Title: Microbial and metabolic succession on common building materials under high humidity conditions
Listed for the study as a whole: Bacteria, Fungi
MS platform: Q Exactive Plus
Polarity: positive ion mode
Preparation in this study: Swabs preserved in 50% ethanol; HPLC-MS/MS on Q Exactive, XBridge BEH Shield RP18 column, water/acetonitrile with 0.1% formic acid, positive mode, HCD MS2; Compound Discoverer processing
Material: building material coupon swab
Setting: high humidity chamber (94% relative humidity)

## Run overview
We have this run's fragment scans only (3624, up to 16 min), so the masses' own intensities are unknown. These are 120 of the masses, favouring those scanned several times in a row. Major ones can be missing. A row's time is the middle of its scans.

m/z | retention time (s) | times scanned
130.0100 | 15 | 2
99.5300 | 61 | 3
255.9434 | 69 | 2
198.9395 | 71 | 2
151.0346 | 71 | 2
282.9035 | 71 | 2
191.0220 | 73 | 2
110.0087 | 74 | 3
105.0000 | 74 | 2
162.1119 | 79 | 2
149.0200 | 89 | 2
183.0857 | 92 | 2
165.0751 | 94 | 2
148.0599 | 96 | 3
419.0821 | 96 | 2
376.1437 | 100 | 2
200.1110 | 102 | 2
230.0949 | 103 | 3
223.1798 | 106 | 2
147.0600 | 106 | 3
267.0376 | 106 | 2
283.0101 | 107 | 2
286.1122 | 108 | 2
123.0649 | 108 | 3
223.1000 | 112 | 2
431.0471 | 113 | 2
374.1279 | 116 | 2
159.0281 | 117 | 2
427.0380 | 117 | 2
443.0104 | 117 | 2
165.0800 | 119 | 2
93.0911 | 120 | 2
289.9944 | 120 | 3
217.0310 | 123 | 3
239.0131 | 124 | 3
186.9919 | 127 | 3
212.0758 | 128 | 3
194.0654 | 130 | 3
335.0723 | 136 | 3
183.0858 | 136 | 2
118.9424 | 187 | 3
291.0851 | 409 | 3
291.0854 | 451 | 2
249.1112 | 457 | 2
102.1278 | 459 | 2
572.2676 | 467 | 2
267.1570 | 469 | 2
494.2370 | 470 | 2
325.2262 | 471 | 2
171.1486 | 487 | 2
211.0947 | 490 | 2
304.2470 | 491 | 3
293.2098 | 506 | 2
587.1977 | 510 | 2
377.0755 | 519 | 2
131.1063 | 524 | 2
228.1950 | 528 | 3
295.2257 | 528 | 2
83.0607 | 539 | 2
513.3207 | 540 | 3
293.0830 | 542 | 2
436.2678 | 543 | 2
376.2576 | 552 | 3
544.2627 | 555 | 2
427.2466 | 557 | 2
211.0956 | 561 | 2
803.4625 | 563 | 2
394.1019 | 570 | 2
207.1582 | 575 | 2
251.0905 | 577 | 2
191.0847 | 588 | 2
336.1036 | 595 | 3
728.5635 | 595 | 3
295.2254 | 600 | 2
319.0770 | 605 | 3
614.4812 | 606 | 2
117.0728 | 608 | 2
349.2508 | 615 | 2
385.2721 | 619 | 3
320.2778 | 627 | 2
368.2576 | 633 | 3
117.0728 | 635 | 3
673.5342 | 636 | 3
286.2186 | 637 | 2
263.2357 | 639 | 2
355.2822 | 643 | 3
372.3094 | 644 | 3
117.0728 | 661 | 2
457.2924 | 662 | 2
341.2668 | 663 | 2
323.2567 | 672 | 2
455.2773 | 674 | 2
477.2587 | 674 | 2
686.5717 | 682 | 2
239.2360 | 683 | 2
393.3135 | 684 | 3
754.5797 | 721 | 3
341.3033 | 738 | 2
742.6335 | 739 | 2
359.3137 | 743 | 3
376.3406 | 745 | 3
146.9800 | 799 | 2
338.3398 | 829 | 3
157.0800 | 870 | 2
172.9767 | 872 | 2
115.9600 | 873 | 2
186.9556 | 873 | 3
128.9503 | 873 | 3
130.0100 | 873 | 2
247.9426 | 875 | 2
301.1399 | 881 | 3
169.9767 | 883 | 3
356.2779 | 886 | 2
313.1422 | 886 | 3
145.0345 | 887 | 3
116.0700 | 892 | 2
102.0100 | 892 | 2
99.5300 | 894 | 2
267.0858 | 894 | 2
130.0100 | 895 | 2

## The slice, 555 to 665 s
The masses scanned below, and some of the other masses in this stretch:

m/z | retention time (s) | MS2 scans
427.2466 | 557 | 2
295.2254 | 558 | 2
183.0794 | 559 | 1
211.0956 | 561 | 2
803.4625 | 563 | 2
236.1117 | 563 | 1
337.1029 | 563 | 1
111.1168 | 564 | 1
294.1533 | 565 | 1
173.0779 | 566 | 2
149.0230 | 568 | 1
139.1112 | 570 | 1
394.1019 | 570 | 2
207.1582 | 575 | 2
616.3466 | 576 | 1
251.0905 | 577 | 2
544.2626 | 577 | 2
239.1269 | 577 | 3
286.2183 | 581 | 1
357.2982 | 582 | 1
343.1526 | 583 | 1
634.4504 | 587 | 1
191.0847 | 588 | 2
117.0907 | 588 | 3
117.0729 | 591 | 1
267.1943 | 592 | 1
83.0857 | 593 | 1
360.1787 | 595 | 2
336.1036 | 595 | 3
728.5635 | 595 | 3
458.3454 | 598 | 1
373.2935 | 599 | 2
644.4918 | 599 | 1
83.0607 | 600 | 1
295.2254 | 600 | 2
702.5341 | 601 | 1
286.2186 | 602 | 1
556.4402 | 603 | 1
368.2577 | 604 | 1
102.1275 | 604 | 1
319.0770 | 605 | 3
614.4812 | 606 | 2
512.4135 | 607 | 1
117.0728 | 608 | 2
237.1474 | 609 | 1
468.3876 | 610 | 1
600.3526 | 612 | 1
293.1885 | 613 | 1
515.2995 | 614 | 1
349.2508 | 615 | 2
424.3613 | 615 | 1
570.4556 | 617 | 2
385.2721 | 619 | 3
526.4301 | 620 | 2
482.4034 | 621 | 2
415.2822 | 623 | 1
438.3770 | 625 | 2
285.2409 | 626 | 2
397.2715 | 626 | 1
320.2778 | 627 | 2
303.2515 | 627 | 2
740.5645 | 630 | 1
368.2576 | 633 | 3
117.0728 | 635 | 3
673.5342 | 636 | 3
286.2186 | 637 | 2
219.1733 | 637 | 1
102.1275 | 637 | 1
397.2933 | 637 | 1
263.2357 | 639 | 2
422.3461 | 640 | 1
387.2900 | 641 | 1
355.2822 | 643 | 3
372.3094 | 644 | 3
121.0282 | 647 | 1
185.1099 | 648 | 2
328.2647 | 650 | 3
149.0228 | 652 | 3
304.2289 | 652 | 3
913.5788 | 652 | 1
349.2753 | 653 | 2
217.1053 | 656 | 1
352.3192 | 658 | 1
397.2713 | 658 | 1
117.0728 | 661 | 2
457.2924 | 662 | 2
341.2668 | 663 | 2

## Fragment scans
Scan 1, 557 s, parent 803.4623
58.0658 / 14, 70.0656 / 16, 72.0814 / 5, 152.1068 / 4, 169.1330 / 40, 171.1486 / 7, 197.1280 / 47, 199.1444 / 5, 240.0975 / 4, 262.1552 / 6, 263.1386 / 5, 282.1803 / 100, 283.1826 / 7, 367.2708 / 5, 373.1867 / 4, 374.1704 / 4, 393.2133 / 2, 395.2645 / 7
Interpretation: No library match. Formula: undetermined. Low-mass fragments fit 70.0656 C4H8N+, 58.0658 C3H8N+. Often a marker: 70.0656 (proline immonium); isomers are possible.

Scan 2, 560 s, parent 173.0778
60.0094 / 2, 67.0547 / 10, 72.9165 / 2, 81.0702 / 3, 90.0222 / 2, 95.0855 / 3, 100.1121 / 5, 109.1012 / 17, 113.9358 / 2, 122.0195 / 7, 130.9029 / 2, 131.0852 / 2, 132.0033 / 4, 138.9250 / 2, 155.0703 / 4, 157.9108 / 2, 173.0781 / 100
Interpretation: Tentative composition C6H14NaO4+.

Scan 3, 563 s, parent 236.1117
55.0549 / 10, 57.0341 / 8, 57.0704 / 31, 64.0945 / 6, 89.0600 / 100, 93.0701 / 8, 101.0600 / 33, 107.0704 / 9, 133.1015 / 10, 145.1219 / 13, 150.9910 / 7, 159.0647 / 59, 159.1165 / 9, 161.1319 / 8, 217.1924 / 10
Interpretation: C9H18NO6+; most likely C9H14O6 as [M+NH4]+. No structure assigned. (p = 0.97).
Possible structures for C9H14O6 [M+NH4]+ (probability): 0.11 triacetin, CC(=O)OCC(COC(C)=O)OC(C)=O; 0.07 1,1-diacetyloxypropan-2-yl acetate, CC(=O)OC(C)C(OC(C)=O)OC(C)=O; 0.82 other
Peak formulas, by exact mass: 55.0549 C4H7+ (C5H11NO6 lost); 57.0341 C3H5O+ (C6H13NO5 lost); 57.0704 C4H9+ (C5H9NO6 lost); 89.0600 C4H9O2+ (C5H9NO4 lost); 93.0701 C7H9+; 101.0600 C5H9O2+ (C4H9NO4 lost); 107.0704 C4H11O3+ (C5H7NO3 lost); 145.1219 C8H17O2+ (CHNO4 lost); 159.0647 C7H11O4+ (C2H7NO2 lost)

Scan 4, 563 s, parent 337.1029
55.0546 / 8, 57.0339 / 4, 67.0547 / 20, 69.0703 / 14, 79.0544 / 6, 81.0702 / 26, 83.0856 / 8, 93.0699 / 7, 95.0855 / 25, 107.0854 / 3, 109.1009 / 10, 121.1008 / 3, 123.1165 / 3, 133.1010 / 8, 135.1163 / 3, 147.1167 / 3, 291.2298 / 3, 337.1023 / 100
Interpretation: C18H18NaO5+; most likely C18H18O5 as [M+Na]+. No structure assigned. (p = 0.77).
Peak formulas, by exact mass: 55.0546 C4H7+; 57.0339 C3H5O+; 67.0547 C5H7+; 69.0703 C5H9+; 79.0544 C6H7+; 81.0702 C6H9+; 83.0856 C6H11+; 93.0699 C7H9+; 95.0855 C7H11+; 107.0854 C8H11+; 109.1009 C8H13+; 121.1008 C9H13+; 133.1010 C10H13+; 135.1163 C10H15+; 147.1167 C11H15+ (C7H3NaO5 lost); 337.1023 precursor

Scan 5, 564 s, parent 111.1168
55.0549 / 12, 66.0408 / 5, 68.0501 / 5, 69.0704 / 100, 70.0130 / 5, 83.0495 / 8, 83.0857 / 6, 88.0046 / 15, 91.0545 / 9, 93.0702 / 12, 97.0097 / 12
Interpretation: Composition C8H15+; not identified further. (p = 1.00).
Peak formulas, by exact mass: 55.0549 C4H7+ (C4H8 lost); 69.0704 C5H9+ (C3H6 lost); 83.0857 C6H11+ (C2H4 lost)

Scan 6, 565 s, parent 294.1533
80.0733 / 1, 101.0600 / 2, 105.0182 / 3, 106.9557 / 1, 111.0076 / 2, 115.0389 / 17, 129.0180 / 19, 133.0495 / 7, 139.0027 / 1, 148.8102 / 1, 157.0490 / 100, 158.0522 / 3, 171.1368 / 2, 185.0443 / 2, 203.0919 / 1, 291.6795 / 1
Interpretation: Level 2: Triethyl citrate | C12H20O7 | [M+NH4]+ | CCOC(=O)CC(O)(CC(=O)OCC)C(=O)OCC.
Peak formulas, by exact mass: 105.0182 C3H5O4+ (C9H19NO3 lost); 111.0076 C5H3O3+; 115.0389 C5H7O3+ (C7H17NO4 lost); 129.0180 C5H5O4+; 133.0495 C5H9O4+ (C7H15NO3 lost); 157.0490 C7H9O4+; 203.0919 C9H15O5+ (C3H9NO2 lost)

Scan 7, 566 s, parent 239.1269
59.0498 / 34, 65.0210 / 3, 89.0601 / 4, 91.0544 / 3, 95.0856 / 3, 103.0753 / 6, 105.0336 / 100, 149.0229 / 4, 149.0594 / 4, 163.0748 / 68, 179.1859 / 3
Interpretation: C13H19O4+; most likely C13H18O4 as [M+H]+. No structure assigned. (p = 0.99).
Possible structures for C13H18O4 [M+H]+ (probability): 0.14 2-[2-(2-methoxyethoxy)ethoxy]-1-phenylethanone, COCCOCCOCC(=O)c1ccccc1; 0.09 1-(2-hydroxypropoxy)propan-2-yl benzoate, CC(O)COCC(C)OC(=O)c1ccccc1; 0.77 other
Peak formulas, by exact mass: 59.0498 C3H7O+ (C10H12O3 lost); 89.0601 C4H9O2+ (C9H10O2 lost); 103.0753 C5H11O2+ (C8H8O2 lost); 105.0336 C7H5O+ (C6H14O3 lost); 163.0748 C10H11O2+ (C3H8O2 lost)

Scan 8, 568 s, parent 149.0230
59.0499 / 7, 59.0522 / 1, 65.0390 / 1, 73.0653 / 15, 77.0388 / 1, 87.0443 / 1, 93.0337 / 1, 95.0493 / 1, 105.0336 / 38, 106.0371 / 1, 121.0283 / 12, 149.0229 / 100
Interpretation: Composition C8H5O3+; not identified further. (p = 0.94).
Peak formulas, by exact mass: 105.0336 C7H5O+ (CO2 lost); 121.0283 C7H5O2+ (CO lost); 149.0229 precursor

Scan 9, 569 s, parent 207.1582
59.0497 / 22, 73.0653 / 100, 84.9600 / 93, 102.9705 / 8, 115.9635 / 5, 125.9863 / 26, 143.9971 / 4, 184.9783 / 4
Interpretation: C10H23O4+; most likely C10H22O4 as [M+H]+. No structure assigned. This scan alone may not settle the call. (p = 0.89).
Possible structures for C10H22O4 [M+H]+ (probability): 0.39 COCC(C)OCC(C)OCC(C)O; 0.09 2-[2-(2-methoxypropoxy)propoxy]propan-1-ol, COC(C)COC(C)COC(C)CO; 0.03 2-[1-(1-methoxypropan-2-yloxy)propan-2-yloxy]propan-1-ol, COCC(C)OCC(C)OC(C)CO; 0.03 1-[1-(2-methoxypropoxy)propan-2-yloxy]propan-2-ol, COC(C)COCC(C)OCC(C)O; 0.46 other
Peak formulas, by exact mass: 59.0497 C3H7O+ (C7H16O3 lost); 73.0653 C4H9O+ (C6H14O3 lost)

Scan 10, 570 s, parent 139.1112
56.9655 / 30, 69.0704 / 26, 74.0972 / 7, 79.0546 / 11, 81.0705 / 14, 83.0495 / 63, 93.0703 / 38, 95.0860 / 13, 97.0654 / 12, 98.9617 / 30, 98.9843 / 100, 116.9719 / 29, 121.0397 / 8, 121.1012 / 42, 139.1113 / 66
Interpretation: C9H15O+; most likely C9H14O as [M+H]+. No structure assigned. (p = 0.80).
Peak formulas, by exact mass: 69.0704 C5H9+ (C4H6O lost); 79.0546 C6H7+ (C3H8O lost); 81.0705 C6H9+ (C3H6O lost); 83.0495 C5H7O+ (C4H8 lost); 93.0703 C7H9+ (C2H6O lost); 95.0860 C7H11+ (C2H4O lost); 97.0654 C6H9O+ (C3H6 lost); 121.1012 C9H13+ (H2O lost); 139.1113 precursor

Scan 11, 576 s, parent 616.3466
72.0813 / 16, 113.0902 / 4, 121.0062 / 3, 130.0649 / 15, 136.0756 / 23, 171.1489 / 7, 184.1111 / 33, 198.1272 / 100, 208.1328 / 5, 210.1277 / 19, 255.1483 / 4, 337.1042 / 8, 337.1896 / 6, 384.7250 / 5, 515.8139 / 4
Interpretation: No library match. Formula: undetermined. Low-mass fragments fit 136.0756 C8H10NO+, 130.0649 C9H8N+, 72.0813 C4H10N+. Often a marker: 136.0756 (tyrosine immonium), 130.0649 (indole methylene); isomers are possible.

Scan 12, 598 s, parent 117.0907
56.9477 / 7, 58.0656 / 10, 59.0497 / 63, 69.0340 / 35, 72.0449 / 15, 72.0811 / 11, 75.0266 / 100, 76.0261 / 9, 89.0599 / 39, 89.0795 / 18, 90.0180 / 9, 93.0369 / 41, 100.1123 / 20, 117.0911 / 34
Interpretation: Composition C6H13O2+; not identified further. This scan alone may not settle the call. Some main peaks are unassigned, so the spectrum may be mixed.

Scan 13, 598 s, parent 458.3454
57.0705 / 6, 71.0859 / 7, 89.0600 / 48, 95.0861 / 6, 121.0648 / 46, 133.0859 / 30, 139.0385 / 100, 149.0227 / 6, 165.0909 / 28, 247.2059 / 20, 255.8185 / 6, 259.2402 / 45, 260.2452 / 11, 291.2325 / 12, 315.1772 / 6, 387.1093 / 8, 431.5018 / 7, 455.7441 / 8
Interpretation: C25H48NO6+; most likely C25H44O6 as [M+NH4]+. No structure assigned. (p = 0.88).
Possible structures for C25H44O6 [M+NH4]+ (probability): 0.45 CCCCCCCCCc1ccc(OCCOCCOCCOCCOCCO)cc1; 0.14 CCCCCCC(C)(C)c1ccc(OCCOCCOCCOCCOCCO)cc1; 0.41 other
Peak formulas, by exact mass: 57.0705 C4H9+; 71.0859 C5H11+; 95.0861 C7H11+; 121.0648 C8H9O+; 139.0385 C7H7O3+; 149.0227 C8H5O3+; 165.0909 C10H13O2+; 247.2059 C17H27O+

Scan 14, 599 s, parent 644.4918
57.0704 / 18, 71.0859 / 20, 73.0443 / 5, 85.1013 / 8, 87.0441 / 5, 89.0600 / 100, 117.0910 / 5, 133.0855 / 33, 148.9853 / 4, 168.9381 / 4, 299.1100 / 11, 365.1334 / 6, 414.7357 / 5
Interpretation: Tentatively CCCCCCCCCCCCOCCOCCOCCOCCOCCOCCOCCOCCOCCOCCO or a related isomer (C32H66O11, [M+NH4]+). (p = 0.51). Class: Organooxygen compounds.
Peak formulas, by exact mass: 57.0704 C4H9+; 71.0859 C5H11+; 85.1013 C6H13+; 87.0441 C4H7O2+; 89.0600 C4H9O2+; 117.0910 C6H13O2+; 133.0855 C6H13O3+

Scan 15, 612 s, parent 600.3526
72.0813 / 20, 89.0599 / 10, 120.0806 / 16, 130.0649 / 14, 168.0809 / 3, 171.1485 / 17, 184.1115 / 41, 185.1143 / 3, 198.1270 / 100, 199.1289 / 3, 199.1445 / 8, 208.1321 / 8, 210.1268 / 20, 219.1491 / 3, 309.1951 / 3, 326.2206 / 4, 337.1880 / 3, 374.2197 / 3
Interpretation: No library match. Formula: undetermined. Low-mass fragments fit 130.0649 C9H8N+, 120.0806 C8H10N+, 89.0599 C4H9O2+, 72.0813 C4H10N+. Often a marker: 120.0806 (phenylalanine immonium); isomers are possible.

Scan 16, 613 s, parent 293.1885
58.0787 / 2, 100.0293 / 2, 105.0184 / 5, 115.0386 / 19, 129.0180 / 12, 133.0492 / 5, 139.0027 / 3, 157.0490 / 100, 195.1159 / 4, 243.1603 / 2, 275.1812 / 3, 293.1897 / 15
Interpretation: Tentative composition C21H25O+. This scan alone may not settle the call. Some main peaks are unassigned, so the spectrum may be mixed.

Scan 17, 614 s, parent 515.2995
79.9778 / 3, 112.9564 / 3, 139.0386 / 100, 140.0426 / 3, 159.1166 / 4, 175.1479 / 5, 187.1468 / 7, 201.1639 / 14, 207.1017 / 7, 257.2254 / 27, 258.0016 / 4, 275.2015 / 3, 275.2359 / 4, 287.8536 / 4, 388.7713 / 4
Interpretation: C30H43O7+; most likely C30H42O7 as [M+H]+. No structure assigned. (p = 0.73).
Peak formulas, by exact mass: 139.0386 C7H7O3+; 159.1166 C12H15+; 175.1479 C13H19+; 201.1639 C15H21+; 207.1017 C12H15O3+; 257.2254 C19H29+; 275.2359 C19H31O+

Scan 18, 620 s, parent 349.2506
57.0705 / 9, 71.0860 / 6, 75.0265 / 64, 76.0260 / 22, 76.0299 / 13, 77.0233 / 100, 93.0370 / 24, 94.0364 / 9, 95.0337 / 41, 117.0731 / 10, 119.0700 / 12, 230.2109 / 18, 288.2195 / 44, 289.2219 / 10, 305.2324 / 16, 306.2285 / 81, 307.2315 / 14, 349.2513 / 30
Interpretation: Tentative composition C25H33O+. This scan alone may not settle the call. Some main peaks are unassigned, so the spectrum may be mixed.

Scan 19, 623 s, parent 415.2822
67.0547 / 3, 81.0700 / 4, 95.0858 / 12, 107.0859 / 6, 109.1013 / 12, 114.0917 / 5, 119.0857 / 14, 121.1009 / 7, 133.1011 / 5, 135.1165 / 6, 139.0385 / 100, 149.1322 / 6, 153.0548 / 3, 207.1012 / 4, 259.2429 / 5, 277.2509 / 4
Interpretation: C26H39O4+; most likely C26H38O4 as [M+H]+. No structure assigned. (p = 0.84).
Possible structures for C26H38O4 [M+H]+ (probability): 0.07 Chevalone E, Cc1cc(=O)c2c(o1)OC1(C)CCC3C(C)(CCC4C(C)(C)C(O)CCC43C)C1C2; 0.06 Sartorypyrone C, CC1=C(Cc2c(O)cc(C)oc2=O)C2(C)CCC3C(C)(C)C(O)CCC3(C)C2CC1; 0.06 sartorypyrone D, C=C1CCC(O)C(C)(C)C1CCC(C)=CCCC(C)=CCc1c(O)cc(C)oc1=O; 0.81 other
Peak formulas, by exact mass: 95.0858 C7H11+; 107.0859 C8H11+; 109.1013 C8H13+; 119.0857 C9H11+; 121.1009 C9H13+; 133.1011 C10H13+; 135.1165 C10H15+; 139.0385 C7H7O3+; 149.1322 C11H17+; 207.1012 C12H15O3+; 259.2429 C19H31+ (C7H8O4 lost)

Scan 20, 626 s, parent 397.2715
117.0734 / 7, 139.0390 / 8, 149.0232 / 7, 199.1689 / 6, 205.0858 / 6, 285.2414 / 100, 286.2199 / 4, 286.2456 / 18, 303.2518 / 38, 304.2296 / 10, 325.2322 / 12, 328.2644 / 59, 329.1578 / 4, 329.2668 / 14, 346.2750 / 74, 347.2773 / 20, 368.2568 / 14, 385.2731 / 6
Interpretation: Tentative composition C26H37O3+. This scan alone may not settle the call. Some main peaks are unassigned, so the spectrum may be mixed.

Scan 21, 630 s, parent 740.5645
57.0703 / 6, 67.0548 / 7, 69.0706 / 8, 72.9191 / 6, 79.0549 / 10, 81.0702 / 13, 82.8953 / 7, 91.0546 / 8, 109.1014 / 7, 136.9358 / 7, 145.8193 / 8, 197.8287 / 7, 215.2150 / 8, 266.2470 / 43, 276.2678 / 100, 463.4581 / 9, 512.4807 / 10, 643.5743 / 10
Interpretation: Tentative composition C42H78NO9+. (p = 0.55).
Peak formulas, by exact mass: 57.0703 C4H9+; 67.0548 C5H7+; 69.0706 C5H9+; 79.0549 C6H7+; 81.0702 C6H9+; 91.0546 C7H7+; 109.1014 C8H13+; 266.2470 C17H32NO+; 276.2678 C19H34N+; 512.4807 C35H62NO+

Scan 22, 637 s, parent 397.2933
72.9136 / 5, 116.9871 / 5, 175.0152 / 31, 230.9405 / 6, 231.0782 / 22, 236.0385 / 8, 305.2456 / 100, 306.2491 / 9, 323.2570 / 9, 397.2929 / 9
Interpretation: Tentative composition C23H41O5+. (p = 0.69).
Peak formulas, by exact mass: 305.2456 C20H33O2+ (C3H8O3 lost); 323.2570 C20H35O3+ (C3H6O2 lost); 397.2929 precursor

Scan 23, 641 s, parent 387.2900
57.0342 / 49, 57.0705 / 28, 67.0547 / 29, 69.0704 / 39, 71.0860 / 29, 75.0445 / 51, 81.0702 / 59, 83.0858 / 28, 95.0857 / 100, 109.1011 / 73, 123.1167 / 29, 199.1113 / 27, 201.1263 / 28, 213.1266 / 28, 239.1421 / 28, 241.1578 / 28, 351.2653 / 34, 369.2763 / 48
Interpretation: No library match. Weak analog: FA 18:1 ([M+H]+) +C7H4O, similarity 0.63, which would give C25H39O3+. Tentative formulas, best first: C22H43O3S+, score 0.13. Low-mass fragments fit 123.1167 C9H15+, 109.1011 C8H13+, 95.0857 C7H11+, 83.0858 C6H11+, 81.0702 C6H9+, 75.0445 C3H7O2+, 71.0860 C5H11+, 69.0704 C5H9+, 67.0547 C5H7+, 57.0705 C4H9+, 57.0342 C3H5O+.

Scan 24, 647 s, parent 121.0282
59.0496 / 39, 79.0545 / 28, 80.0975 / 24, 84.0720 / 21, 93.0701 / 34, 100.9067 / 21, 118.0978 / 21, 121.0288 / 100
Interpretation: Tentative composition C7H5O2+. May be an in-source fragment. Some main peaks are unassigned, so the spectrum may be mixed.

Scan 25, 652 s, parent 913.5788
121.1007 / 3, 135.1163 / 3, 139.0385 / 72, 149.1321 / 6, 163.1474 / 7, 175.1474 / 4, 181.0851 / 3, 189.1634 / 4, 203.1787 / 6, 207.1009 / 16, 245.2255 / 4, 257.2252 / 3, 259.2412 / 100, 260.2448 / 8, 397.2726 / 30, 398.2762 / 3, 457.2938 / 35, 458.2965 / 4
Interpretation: C56H81O10+; most likely C28H40O5 as [2M+H]+. No structure assigned. Another ion of the same compound would help confirm this. (p = 0.79).
Peak formulas, by exact mass: 139.0385 C7H7O3+; 149.1321 C11H17+; 163.1474 C12H19+; 203.1787 C15H23+; 207.1009 C12H15O3+; 259.2412 C19H31+; 397.2726 C26H37O3+; 457.2938 C28H41O5+

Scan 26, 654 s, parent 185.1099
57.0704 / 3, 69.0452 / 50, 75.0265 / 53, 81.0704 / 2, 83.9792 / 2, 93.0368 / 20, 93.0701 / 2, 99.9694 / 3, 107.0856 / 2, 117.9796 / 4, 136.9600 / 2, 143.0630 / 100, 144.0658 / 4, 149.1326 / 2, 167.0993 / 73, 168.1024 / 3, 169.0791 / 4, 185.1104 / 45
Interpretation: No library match. Formula: undetermined. Precursor loses H2O to 167.0993, C3H6 to 143.0630. Low-mass fragments fit 69.0452 C3H5N2+.

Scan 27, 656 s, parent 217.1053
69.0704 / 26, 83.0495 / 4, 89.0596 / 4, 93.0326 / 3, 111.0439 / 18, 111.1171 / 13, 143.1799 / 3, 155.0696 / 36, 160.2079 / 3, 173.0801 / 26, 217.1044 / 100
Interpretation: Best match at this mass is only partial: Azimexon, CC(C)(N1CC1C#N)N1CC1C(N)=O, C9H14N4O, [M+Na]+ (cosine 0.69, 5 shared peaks). Tentative formulas, best first: C10H17O5+, score 0.47; C9H14N4NaO+, score 0.42. Low-mass fragments fit 111.0439 C6H7O2+, 89.0596 C4H9O2+.

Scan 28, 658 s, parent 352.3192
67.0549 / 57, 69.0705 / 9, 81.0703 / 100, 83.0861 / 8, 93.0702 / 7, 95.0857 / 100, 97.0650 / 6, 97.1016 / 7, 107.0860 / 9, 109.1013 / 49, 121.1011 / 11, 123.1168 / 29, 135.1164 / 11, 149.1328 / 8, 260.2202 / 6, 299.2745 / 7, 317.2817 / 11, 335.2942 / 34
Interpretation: C22H42NO2+; most likely C22H38O2 as [M+NH4]+. No structure assigned. (p = 0.90). Class: Fatty Acyls.
Peak formulas, by exact mass: 67.0549 C5H7+; 69.0705 C5H9+; 81.0703 C6H9+; 83.0861 C6H11+; 93.0702 C7H9+; 95.0857 C7H11+; 97.0650 C6H9O+; 97.1016 C7H13+; 107.0860 C8H11+; 109.1013 C8H13+; 121.1011 C9H13+; 123.1168 C9H15+; 135.1164 C10H15+; 149.1328 C11H17+; 335.2942 C22H39O2+ (NH3 lost)

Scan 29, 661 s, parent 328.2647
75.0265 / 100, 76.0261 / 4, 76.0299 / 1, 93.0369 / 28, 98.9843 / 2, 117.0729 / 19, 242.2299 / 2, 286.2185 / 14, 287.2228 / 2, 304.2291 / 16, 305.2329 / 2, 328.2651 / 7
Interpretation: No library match. Tentative formulas, best first: C19H38NOS+, score 0.33. Precursor loses C3H6 to 286.2185.

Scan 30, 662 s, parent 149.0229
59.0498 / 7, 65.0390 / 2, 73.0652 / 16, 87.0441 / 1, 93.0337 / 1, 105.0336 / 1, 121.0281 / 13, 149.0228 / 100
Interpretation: Composition C8H5O3+; not identified further.

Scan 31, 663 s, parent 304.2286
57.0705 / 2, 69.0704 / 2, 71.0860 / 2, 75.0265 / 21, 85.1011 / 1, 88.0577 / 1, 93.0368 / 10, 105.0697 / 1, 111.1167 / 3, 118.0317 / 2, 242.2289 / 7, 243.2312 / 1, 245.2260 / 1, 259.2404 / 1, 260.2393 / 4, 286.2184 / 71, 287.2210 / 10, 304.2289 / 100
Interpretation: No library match. Tentative formulas, best first: C16H34NO2S+, score 0.46. Precursor loses H2O to 286.2184.

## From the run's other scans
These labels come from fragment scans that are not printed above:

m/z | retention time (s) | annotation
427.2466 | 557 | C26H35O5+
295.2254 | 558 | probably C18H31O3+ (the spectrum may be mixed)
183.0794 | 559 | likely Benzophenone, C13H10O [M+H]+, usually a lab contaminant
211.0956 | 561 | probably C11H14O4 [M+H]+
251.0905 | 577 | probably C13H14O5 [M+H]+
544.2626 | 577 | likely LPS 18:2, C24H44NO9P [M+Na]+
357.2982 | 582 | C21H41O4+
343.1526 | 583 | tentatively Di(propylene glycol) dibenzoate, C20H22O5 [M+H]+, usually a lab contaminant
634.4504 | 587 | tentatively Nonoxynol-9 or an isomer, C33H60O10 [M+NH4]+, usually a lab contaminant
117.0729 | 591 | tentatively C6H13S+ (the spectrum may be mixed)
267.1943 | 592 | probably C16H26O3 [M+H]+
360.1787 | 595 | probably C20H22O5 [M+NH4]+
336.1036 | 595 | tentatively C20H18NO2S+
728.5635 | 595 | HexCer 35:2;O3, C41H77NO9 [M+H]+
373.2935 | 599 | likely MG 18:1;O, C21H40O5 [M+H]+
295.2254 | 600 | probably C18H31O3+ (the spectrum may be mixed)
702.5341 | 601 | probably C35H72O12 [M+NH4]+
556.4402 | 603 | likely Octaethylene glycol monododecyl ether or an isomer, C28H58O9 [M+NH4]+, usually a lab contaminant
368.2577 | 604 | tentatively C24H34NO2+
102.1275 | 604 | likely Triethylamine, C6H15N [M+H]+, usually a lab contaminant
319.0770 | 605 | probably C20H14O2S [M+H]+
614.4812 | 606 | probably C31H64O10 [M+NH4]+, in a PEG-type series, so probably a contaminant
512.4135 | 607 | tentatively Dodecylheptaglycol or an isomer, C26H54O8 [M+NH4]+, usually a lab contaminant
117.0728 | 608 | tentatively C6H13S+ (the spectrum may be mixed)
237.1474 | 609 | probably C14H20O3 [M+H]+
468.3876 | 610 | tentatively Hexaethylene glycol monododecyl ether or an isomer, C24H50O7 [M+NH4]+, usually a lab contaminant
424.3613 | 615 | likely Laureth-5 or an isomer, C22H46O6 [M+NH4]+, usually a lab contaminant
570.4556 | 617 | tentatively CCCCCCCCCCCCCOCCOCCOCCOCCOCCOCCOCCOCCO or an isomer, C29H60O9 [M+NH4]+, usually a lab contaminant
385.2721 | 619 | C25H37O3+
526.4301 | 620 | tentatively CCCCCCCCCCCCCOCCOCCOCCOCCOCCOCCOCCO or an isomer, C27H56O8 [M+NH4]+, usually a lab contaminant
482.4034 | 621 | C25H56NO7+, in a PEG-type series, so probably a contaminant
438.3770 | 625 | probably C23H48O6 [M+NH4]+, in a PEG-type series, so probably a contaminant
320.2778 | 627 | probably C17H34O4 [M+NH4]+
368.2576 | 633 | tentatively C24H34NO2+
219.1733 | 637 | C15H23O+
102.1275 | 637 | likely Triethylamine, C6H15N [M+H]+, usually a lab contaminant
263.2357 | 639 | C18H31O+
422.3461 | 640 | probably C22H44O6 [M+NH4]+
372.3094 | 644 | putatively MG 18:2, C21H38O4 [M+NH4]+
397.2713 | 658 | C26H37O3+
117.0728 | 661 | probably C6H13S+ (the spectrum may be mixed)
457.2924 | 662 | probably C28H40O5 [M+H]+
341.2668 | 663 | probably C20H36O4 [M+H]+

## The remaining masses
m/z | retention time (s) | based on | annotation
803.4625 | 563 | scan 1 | not assigned
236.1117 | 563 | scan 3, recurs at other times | probably C9H14O6 [M+NH4]+ (perhaps background, or a peak's tail)
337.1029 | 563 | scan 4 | probably C18H18O5 [M+Na]+
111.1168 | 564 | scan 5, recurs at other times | C8H15+ (perhaps background, or a peak's tail)
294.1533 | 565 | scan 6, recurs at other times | putatively Triethyl citrate, C12H20O7 [M+NH4]+, usually a lab contaminant (perhaps background, or a peak's tail)
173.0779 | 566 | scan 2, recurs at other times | tentatively C6H14NaO4+ (perhaps background, or a peak's tail)
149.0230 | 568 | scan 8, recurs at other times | C8H5O3+ (perhaps background, or a peak's tail)
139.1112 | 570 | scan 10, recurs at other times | probably C9H14O [M+H]+ (perhaps background, or a peak's tail)
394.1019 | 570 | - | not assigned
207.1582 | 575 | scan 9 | probably C10H22O4 [M+H]+
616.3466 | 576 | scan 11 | not assigned
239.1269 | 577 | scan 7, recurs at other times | probably C13H18O4 [M+H]+ (perhaps background, or a peak's tail)
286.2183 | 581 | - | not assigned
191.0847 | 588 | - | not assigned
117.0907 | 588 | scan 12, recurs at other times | probably C6H13O2+ (the spectrum may be mixed) (perhaps background, or a peak's tail)
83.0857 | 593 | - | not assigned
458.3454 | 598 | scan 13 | probably C25H44O6 [M+NH4]+
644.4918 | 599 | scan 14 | tentatively CCCCCCCCCCCCOCCOCCOCCOCCOCCOCCOCCOCCOCCOCCO or an isomer, C32H66O11 [M+NH4]+, usually a lab contaminant
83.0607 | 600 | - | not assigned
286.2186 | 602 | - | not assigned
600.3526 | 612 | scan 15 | not assigned
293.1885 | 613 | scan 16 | tentatively C21H25O+ (the spectrum may be mixed)
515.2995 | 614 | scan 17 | probably C30H42O7 [M+H]+
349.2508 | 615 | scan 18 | tentatively C25H33O+ (the spectrum may be mixed)
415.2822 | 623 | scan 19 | probably C26H38O4 [M+H]+
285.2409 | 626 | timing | probably [M+H-H2O]+ of the molecule that gives 320.2778 (C17H34O4)
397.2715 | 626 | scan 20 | tentatively C26H37O3+ (the spectrum may be mixed)
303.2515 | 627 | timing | probably [M+H]+ of the molecule that gives 320.2778 (C17H34O4)
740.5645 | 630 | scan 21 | tentatively C42H78NO9+
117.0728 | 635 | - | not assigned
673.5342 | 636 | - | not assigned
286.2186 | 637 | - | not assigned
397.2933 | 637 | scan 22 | tentatively C23H41O5+
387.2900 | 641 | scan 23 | not assigned
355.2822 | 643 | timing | probably [M+H]+ of the molecule that gives 372.3094 (putatively MG 18:2)
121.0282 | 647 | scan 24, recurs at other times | tentatively C7H5O2+ (the spectrum may be mixed) (perhaps background, or a peak's tail)
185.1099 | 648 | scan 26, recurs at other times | not assigned (perhaps background, or a peak's tail)
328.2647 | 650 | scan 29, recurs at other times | not assigned (perhaps background, or a peak's tail)
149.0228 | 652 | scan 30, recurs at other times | probably C8H5O3+ (perhaps background, or a peak's tail)
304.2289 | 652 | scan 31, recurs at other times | not assigned (perhaps background, or a peak's tail)
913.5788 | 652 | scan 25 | probably C28H40O5 [2M+H]+
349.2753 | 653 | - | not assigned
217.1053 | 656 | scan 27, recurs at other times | not assigned (perhaps background, or a peak's tail)
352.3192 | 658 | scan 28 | probably C22H38O2 [M+NH4]+

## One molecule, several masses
- At 627 s, 3 masses probably come from one molecule, C17H34O4: 320.2778 [M+NH4]+, 303.2515 [M+H]+ and 285.2409 [M+H-H2O]+.
- At 644 s, 2 masses probably come from one molecule, putatively MG 18:2 (C21H38O4): 372.3094 [M+NH4]+ and 355.2822 [M+H]+.